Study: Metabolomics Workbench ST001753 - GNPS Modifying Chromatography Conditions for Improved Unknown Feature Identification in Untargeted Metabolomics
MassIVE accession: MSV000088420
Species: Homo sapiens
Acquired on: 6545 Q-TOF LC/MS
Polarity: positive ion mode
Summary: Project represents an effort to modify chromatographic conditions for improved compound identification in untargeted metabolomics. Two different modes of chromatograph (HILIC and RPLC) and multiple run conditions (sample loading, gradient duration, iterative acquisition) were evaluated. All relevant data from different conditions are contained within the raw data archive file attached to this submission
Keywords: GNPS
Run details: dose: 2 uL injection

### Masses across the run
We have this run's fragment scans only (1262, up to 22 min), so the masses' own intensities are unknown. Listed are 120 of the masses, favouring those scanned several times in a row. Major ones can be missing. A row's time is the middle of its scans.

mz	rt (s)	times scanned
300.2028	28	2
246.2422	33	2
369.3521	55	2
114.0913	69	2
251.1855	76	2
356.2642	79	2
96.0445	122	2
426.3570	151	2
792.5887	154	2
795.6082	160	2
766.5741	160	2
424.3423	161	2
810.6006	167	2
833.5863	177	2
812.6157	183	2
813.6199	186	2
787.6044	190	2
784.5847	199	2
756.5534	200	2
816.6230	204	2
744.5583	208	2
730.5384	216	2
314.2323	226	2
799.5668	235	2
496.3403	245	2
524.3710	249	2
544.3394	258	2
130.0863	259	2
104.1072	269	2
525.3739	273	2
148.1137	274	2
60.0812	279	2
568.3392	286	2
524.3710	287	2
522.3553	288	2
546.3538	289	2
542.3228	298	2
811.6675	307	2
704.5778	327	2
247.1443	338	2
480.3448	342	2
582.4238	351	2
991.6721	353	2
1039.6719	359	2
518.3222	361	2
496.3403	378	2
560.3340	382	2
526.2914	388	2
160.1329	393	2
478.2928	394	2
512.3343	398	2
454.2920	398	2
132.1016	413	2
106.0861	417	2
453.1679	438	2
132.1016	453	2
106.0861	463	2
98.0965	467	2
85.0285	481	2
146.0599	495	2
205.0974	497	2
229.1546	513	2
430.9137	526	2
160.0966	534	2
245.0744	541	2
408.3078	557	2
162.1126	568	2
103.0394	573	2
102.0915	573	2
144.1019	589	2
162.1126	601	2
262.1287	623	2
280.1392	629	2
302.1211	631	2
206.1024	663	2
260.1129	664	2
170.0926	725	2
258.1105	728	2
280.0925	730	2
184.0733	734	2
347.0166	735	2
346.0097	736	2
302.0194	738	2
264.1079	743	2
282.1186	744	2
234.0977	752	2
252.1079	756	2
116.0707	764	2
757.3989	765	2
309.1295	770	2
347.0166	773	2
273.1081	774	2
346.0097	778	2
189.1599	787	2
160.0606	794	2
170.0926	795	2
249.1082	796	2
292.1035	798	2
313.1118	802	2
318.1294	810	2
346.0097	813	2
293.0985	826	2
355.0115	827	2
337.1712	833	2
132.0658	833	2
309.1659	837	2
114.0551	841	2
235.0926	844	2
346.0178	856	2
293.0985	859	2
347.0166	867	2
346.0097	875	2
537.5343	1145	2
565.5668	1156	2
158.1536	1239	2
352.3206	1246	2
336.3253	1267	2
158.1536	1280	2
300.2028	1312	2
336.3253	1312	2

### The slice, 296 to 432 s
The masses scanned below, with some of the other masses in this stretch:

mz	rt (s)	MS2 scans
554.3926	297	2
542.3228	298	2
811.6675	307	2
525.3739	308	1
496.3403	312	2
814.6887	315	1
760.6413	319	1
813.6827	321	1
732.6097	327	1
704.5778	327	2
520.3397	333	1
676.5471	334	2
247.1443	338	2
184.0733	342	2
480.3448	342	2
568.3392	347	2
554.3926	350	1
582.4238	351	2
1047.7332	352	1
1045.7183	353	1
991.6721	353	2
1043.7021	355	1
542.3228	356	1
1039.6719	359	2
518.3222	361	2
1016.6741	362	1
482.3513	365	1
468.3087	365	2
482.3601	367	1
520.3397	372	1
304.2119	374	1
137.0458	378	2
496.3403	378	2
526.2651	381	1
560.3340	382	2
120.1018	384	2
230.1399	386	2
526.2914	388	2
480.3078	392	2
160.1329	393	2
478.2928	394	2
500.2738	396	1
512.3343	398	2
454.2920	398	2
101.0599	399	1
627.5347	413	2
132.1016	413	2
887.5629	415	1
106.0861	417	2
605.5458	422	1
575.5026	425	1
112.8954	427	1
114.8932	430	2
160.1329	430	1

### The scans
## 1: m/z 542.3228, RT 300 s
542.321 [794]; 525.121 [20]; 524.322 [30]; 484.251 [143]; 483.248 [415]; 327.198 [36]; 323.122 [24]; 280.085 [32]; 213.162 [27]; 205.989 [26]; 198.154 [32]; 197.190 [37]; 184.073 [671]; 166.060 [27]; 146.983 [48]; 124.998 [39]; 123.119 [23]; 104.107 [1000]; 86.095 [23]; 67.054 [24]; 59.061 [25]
Likely the lipid LPC 20:5 (C28H48NO7P, [M+H]+).
Peak assignments: 104.107: C5H14NO+; 146.983: C4H4O4P+; 184.073: C5H15NO4P+; 483.248: C25H40O7P+ (C3H9N lost); 542.321: precursor

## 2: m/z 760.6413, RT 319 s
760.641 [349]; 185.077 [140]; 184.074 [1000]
[M+H]+ of SM 38:1;O2, C43H87N2O6P. What was isolated is the M+1 isotope of that ion.

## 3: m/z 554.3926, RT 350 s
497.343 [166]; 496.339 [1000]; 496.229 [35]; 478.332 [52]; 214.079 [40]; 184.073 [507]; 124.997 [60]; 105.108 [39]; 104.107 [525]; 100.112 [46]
Likely formula C26H53N2O7P ([M+NH4]+, ion C26H57N3O7P+).
Peak assignments: 100.112: C6H14N+; 104.107: C5H14NO+; 184.073: C5H15NO4P+; 496.339: C24H51NO7P+ (C2H6N2 lost)

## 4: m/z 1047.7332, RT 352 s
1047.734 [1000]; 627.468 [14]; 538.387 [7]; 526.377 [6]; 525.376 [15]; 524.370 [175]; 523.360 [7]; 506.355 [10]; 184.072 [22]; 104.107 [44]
The ion is C52H109N2O14P2+.

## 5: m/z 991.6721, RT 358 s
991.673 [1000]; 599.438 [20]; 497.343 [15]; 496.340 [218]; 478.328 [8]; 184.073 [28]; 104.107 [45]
Best ion formula, uncertain: C48H101N2O14P2+.
Peak assignments: 104.107: C5H14NO+; 184.073: C5H15NO4P+; 991.673: precursor

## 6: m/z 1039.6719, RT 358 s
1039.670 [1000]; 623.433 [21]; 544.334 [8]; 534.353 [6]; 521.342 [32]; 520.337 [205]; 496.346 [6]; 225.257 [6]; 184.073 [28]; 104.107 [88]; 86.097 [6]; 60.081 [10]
Best ion formula, uncertain: C52H101N2O14P2+.

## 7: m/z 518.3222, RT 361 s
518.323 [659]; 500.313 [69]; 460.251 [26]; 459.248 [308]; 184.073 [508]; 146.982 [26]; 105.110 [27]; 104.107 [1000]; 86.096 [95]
Likely formula C26H48NO7P ([M+H]+, ion C26H49NO7P+).
Peak assignments: 86.096: C5H12N+; 104.107: C5H14NO+; 184.073: C5H15NO4P+; 459.248: C23H40O7P+ (C3H9N lost); 500.313: C26H47NO6P+ (H2O lost); 518.323: precursor

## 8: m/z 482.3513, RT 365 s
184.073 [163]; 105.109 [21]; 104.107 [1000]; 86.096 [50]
By mass alone: 104.107 C5H14NO+. Possible markers: 104.107 (choline). Ranked ion formulas (unconfirmed): C24H52NO6S+ 0.15. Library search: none.

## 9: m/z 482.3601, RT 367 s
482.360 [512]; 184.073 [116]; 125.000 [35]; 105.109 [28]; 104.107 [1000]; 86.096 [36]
Likely the lipid LPC O-16:0 (C24H52NO6P, [M+H]+).
Peak assignments: 104.107: C5H14NO+; 184.073: C5H15NO4P+; 482.360: precursor

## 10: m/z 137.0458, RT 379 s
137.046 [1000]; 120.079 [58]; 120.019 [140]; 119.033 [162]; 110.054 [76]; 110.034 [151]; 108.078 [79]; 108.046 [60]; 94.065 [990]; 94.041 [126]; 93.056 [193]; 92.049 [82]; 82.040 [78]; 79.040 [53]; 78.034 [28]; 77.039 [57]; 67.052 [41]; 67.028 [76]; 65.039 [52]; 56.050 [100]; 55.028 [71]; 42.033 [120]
Best ion formula, uncertain: C5H5N4O+. This spectrum alone may not be enough to confirm it.

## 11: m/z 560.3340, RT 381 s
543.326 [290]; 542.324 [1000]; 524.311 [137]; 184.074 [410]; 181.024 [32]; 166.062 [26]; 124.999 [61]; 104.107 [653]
Likely the lipid LPC 20:4;O (C28H50NO8P, [M+H]+).
Peak assignments: 104.107: C5H14NO+; 124.999: C2H6O4P+; 184.074: C5H15NO4P+; 524.311: C28H47NO6P+ (2 H2O lost); 542.324: C28H49NO7P+ (H2O lost)

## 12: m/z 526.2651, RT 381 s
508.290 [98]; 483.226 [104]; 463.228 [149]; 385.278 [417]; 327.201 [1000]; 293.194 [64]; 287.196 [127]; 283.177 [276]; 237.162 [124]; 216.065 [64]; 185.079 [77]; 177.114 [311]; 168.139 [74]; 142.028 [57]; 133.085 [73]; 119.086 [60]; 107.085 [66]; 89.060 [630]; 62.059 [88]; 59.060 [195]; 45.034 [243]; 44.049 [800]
Best ion formula, uncertain: C26H40NO10+. Another ion of the same compound would help confirm this.
Peak assignments: 45.034: C2H5O+; 89.060: C4H9O2+; 107.085: C8H11+; 119.086: C9H11+; 168.139: C10H18NO+; 177.114: C11H15NO+•; 216.065: C12H10NO3+; 283.177: C15H25NO4+•; 327.201: C14H31O8+ (C12H9NO2 lost)

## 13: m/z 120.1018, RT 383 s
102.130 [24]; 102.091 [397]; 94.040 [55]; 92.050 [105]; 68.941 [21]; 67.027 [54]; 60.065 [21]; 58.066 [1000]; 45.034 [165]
Likely formula C5H13NO2 ([M+H]+, ion C5H14NO2+).
Peak assignments: 45.034: C2H5O+ (C3H9NO lost); 58.066: C3H8N+ (C2H6O2 lost); 102.091: C5H12NO+ (H2O lost)
Ranked candidates for C5H13NO2 [M+H]+: Methyldiethanolamine, CN(CCO)CCO 0.31; 1-[(2R)-2-aminopropoxy]ethanol, CC(N)COC(C)O 0.04; other 0.65

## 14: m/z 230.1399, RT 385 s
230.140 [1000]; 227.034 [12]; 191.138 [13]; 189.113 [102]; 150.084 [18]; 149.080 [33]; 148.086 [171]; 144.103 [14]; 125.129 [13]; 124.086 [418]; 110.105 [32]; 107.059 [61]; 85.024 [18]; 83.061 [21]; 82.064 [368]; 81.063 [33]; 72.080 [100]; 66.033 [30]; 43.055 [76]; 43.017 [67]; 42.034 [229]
The ion is C12H16N5+.
Peak assignments: 42.034: C2H4N+ (C10H12N4 lost); 43.055: C3H7+ (C9H9N5 lost); 66.033: C4H4N+ (C8H12N4 lost); 72.080: C4H10N+ (C8H6N4 lost); 82.064: C5H8N+ (C7H8N4 lost); 83.061: C4H7N2+ (C8H9N3 lost); 107.059: C6H7N2+ (C6H9N3 lost); 148.086: C8H10N3+ (C4H6N2 lost); 189.113: C10H13N4+ (C2H3N lost); 230.140: precursor

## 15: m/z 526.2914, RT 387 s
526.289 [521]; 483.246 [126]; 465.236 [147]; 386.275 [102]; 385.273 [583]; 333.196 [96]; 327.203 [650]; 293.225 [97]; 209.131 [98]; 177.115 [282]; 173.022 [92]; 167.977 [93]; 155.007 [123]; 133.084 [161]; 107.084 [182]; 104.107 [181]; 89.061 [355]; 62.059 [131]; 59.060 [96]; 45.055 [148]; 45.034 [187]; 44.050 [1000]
LPE 22:6, C27H44NO7P, [M+H]+; lysophosphatidylethanolamine by its class-specific fragments.
Peak assignments: 44.050: C2H6N+; 45.034: C2H5O+; 62.059: C2H8NO+; 173.022: C3H10O6P+; 209.131: C9H22O3P+; 385.273: C25H37O3+ (C2H8NO4P lost); 526.289: precursor

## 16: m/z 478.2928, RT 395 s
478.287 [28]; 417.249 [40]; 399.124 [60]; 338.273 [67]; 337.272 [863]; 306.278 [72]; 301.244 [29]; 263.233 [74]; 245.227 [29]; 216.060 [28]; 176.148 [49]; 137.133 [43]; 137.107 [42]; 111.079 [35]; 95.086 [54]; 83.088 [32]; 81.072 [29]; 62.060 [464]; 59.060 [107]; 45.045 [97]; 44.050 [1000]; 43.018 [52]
Fragments are those of a lysophosphatidylethanolamine. Mass fits LPE 18:2, C23H44NO7P, as [M+H]+.
Peak assignments: 43.018: C2H3O+; 44.050: C2H6N+; 62.060: C2H8NO+; 95.086: C7H11+; 137.133: C10H17+; 306.278: C20H36NO+ (C3H9O6P lost); 337.272: C21H37O3+ (C2H8NO4P lost)

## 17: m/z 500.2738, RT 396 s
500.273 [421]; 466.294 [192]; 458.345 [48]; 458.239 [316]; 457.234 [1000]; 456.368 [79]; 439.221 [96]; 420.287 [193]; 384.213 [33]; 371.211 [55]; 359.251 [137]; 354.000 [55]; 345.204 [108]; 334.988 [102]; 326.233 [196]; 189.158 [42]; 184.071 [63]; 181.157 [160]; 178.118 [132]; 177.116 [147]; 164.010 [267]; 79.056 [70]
Elutes with scan 16, and together they fit one molecule, C23H44NO7P, as [M+H]+ there and [M+Na]+ here. The ion is then C23H44NNaO7P+.
Peak assignments: 181.157: C10H22NaO+; 326.233: C18H32NO4+ (C5H12NaO3P lost); 439.221: C21H37NaO6P+ (C2H7NO lost); 457.234: C21H39NaO7P+ (C2H5N lost); 500.273: precursor

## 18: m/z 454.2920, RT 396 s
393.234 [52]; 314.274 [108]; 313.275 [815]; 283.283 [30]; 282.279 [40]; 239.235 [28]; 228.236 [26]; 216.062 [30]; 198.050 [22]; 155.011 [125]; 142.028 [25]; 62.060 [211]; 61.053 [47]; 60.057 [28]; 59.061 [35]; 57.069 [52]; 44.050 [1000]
LPE 16:0, C21H44NO7P, [M+H]+; lysophosphatidylethanolamine by its class-specific fragments.
Peak assignments: 44.050: C2H6N+; 57.069: C4H9+; 62.060: C2H8NO+; 155.011: C3H8O5P+; 313.275: C19H37O3+ (C2H8NO4P lost)

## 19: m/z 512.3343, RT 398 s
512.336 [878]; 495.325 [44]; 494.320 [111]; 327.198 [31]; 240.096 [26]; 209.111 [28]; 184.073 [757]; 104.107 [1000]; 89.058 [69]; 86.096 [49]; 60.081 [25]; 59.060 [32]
Tentatively the lipid LPC 16:0;O (C24H50NO8P, [M+H]+).
Peak assignments: 86.096: C5H12N+; 104.107: C5H14NO+; 184.073: C5H15NO4P+; 512.336: precursor

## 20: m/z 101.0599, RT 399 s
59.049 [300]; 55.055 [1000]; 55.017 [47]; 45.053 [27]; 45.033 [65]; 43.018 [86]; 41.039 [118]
Likely formula C5H8O2 ([M+H]+, ion C5H9O2+).
Peak assignments: 41.039: C3H5+ (C2H4O2 lost); 43.018: C2H3O+ (C3H6O lost); 45.033: C2H5O+ (C3H4O lost); 55.017: C3H3O+ (C2H6O lost); 55.055: C4H7+ (CH2O2 lost); 59.049: C3H7O+ (C2H2O lost)
Ranked candidates for C5H8O2 [M+H]+: 5-valerolactone, O=C1CCCCO1 0.21; Gamma-Valerolactone, CC1CCC(=O)O1 0.05; other 0.74

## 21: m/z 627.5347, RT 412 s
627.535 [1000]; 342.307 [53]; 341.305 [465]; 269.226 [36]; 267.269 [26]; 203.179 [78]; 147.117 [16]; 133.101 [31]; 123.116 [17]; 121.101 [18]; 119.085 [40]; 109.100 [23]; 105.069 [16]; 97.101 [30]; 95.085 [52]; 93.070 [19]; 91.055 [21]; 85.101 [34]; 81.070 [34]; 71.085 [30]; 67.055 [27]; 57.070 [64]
Best ion formula, uncertain: C41H71O4+.
Peak assignments: 57.070: C4H9+; 67.055: C5H7+; 71.085: C5H11+; 81.070: C6H9+; 85.101: C6H13+; 91.055: C7H7+; 93.070: C7H9+; 95.085: C7H11+; 97.101: C7H13+; 109.100: C8H13+; 119.085: C9H11+; 133.101: C10H13+; 203.179: C15H23+; 267.269: C18H35O+; 269.226: C20H29+; 341.305: C21H41O3+; 627.535: precursor

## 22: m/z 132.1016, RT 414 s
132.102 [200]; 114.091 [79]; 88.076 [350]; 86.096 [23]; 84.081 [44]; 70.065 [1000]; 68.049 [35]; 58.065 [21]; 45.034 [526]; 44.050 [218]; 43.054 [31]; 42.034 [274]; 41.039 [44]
C6H13NO2, [M+H]+: 4-(2-Hydroxyethyl)morpholine or an isomer (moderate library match). OCCN1CCOCC1.
Peak assignments: 41.039: C3H5+ (C3H9NO2 lost); 42.034: C2H4N+ (C4H10O2 lost); 43.054: C3H7+ (C3H7NO2 lost); 44.050: C2H6N+ (C4H8O2 lost); 45.034: C2H5O+ (C4H9NO lost); 68.049: C4H6N+; 70.065: C4H8N+ (C2H6O2 lost); 84.081: C5H10N+ (CH4O2 lost); 88.076: C4H10NO+ (C2H4O lost); 114.091: C6H12NO+ (H2O lost); 132.102: precursor

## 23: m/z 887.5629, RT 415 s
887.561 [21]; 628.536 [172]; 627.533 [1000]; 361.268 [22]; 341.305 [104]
Likely formula C47H83O13P ([M+H]+, ion C47H84O13P+).
Peak assignments: 341.305: C21H41O3+; 627.533: C41H71O4+; 887.561: precursor

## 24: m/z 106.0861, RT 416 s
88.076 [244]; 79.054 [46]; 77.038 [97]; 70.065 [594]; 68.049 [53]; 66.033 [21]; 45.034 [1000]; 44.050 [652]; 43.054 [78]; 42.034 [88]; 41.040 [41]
[M+H]+ of Diethanolamine (C4H11NO2); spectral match. OCCNCCO.
Peak assignments: 42.034: C2H4N+; 43.054: C3H7+ (CH5NO2 lost); 44.050: C2H6N+ (C2H6O2 lost); 45.034: C2H5O+ (C2H7NO lost); 70.065: C4H8N+ (2 H2O lost); 88.076: C4H10NO+ (H2O lost)

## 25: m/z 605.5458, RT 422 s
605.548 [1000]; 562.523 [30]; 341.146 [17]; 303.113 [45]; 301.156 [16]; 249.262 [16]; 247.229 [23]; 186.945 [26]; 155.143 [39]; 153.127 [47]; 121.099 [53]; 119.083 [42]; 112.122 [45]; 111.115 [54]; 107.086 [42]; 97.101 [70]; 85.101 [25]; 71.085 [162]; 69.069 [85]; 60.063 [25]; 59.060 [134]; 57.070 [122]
By mass alone: 107.086 C8H11+, 97.101 C7H13+, 85.101 C6H13+, 71.085 C5H11+, 59.060 C2H7N2+, 57.070 C4H9+. No formula scored well. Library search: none.

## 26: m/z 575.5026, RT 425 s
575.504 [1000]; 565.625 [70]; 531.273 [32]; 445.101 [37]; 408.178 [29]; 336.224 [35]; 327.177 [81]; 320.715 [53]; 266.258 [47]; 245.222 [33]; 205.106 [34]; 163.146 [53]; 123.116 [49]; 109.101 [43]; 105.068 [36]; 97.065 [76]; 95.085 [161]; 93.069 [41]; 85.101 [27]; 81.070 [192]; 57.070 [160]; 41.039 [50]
Best ion formula, uncertain: C37H67O4+.
Peak assignments: 41.039: C3H5+; 57.070: C4H9+; 81.070: C6H9+; 85.101: C6H13+; 95.085: C7H11+; 97.065: C6H9O+; 109.101: C8H13+; 575.504: precursor

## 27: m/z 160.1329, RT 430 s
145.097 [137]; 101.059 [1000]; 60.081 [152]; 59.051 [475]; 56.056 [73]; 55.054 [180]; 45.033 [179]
The ion is C8H18NO2+.
Peak assignments: 45.033: C2H5O+ (C6H13NO lost); 55.054: C4H7+ (C4H11NO2 lost); 60.081: C3H10N+ (C5H8O2 lost); 101.059: C5H9O2+ (C3H9N lost)

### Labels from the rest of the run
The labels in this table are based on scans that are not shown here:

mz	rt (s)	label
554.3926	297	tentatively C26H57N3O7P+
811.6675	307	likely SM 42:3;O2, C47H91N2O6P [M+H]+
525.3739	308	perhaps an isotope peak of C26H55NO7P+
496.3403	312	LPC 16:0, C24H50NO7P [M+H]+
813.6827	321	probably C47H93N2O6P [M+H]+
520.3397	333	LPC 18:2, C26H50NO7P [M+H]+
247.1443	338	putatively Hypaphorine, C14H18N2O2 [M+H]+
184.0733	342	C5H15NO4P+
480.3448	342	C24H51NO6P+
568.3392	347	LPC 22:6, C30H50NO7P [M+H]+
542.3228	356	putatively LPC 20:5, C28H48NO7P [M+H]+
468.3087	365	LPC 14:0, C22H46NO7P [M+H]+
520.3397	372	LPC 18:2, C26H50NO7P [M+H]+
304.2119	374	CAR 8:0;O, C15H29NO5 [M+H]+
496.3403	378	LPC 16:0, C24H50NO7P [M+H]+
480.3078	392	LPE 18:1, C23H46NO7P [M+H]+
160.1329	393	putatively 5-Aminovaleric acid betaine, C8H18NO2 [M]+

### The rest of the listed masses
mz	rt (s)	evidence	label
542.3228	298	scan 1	likely LPC 20:5, C28H48NO7P [M+H]+
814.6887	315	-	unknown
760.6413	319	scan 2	perhaps an isotope peak of C43H88N2O6P+
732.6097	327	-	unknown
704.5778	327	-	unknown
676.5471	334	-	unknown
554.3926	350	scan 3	probably C26H53N2O7P [M+NH4]+
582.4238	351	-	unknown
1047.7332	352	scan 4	probably C52H109N2O14P2+
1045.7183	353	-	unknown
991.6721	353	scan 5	tentatively C48H101N2O14P2+
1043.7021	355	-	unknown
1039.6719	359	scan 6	tentatively C52H101N2O14P2+
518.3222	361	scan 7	probably C26H48NO7P [M+H]+
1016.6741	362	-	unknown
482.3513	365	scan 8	unknown
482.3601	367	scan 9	likely LPC O-16:0, C24H52NO6P [M+H]+
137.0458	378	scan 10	tentatively C5H5N4O+
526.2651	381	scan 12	tentatively C26H40NO10+
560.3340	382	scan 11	likely LPC 20:4;O, C28H50NO8P [M+H]+
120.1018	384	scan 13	probably C5H13NO2 [M+H]+
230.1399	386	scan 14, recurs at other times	C12H16N5+ (perhaps background, or a peak's tail)
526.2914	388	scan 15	LPE 22:6, C27H44NO7P [M+H]+
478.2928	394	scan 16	LPE 18:2, C23H44NO7P [M+H]+
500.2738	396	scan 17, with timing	probably [M+Na]+ of the molecule that gives 478.2928 (LPE 18:2)
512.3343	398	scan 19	tentatively LPC 16:0;O, C24H50NO8P [M+H]+
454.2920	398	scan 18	LPE 16:0, C21H44NO7P [M+H]+
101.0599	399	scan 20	probably C5H8O2 [M+H]+
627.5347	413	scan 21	tentatively C41H71O4+
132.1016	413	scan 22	tentatively 4-(2-Hydroxyethyl)morpholine or an isomer, C6H13NO2 [M+H]+, usually a lab contaminant
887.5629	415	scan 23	probably C47H83O13P [M+H]+
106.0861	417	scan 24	putatively Diethanolamine, C4H11NO2 [M+H]+, usually a lab contaminant
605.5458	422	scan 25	unknown
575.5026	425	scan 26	tentatively C37H67O4+
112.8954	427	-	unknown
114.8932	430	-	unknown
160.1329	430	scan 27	C8H18NO2+

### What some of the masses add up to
- At 394 s, 2 masses probably come from one molecule, LPE 18:2 (C23H44NO7P): 478.2928 [M+H]+ and 500.2738 [M+Na]+.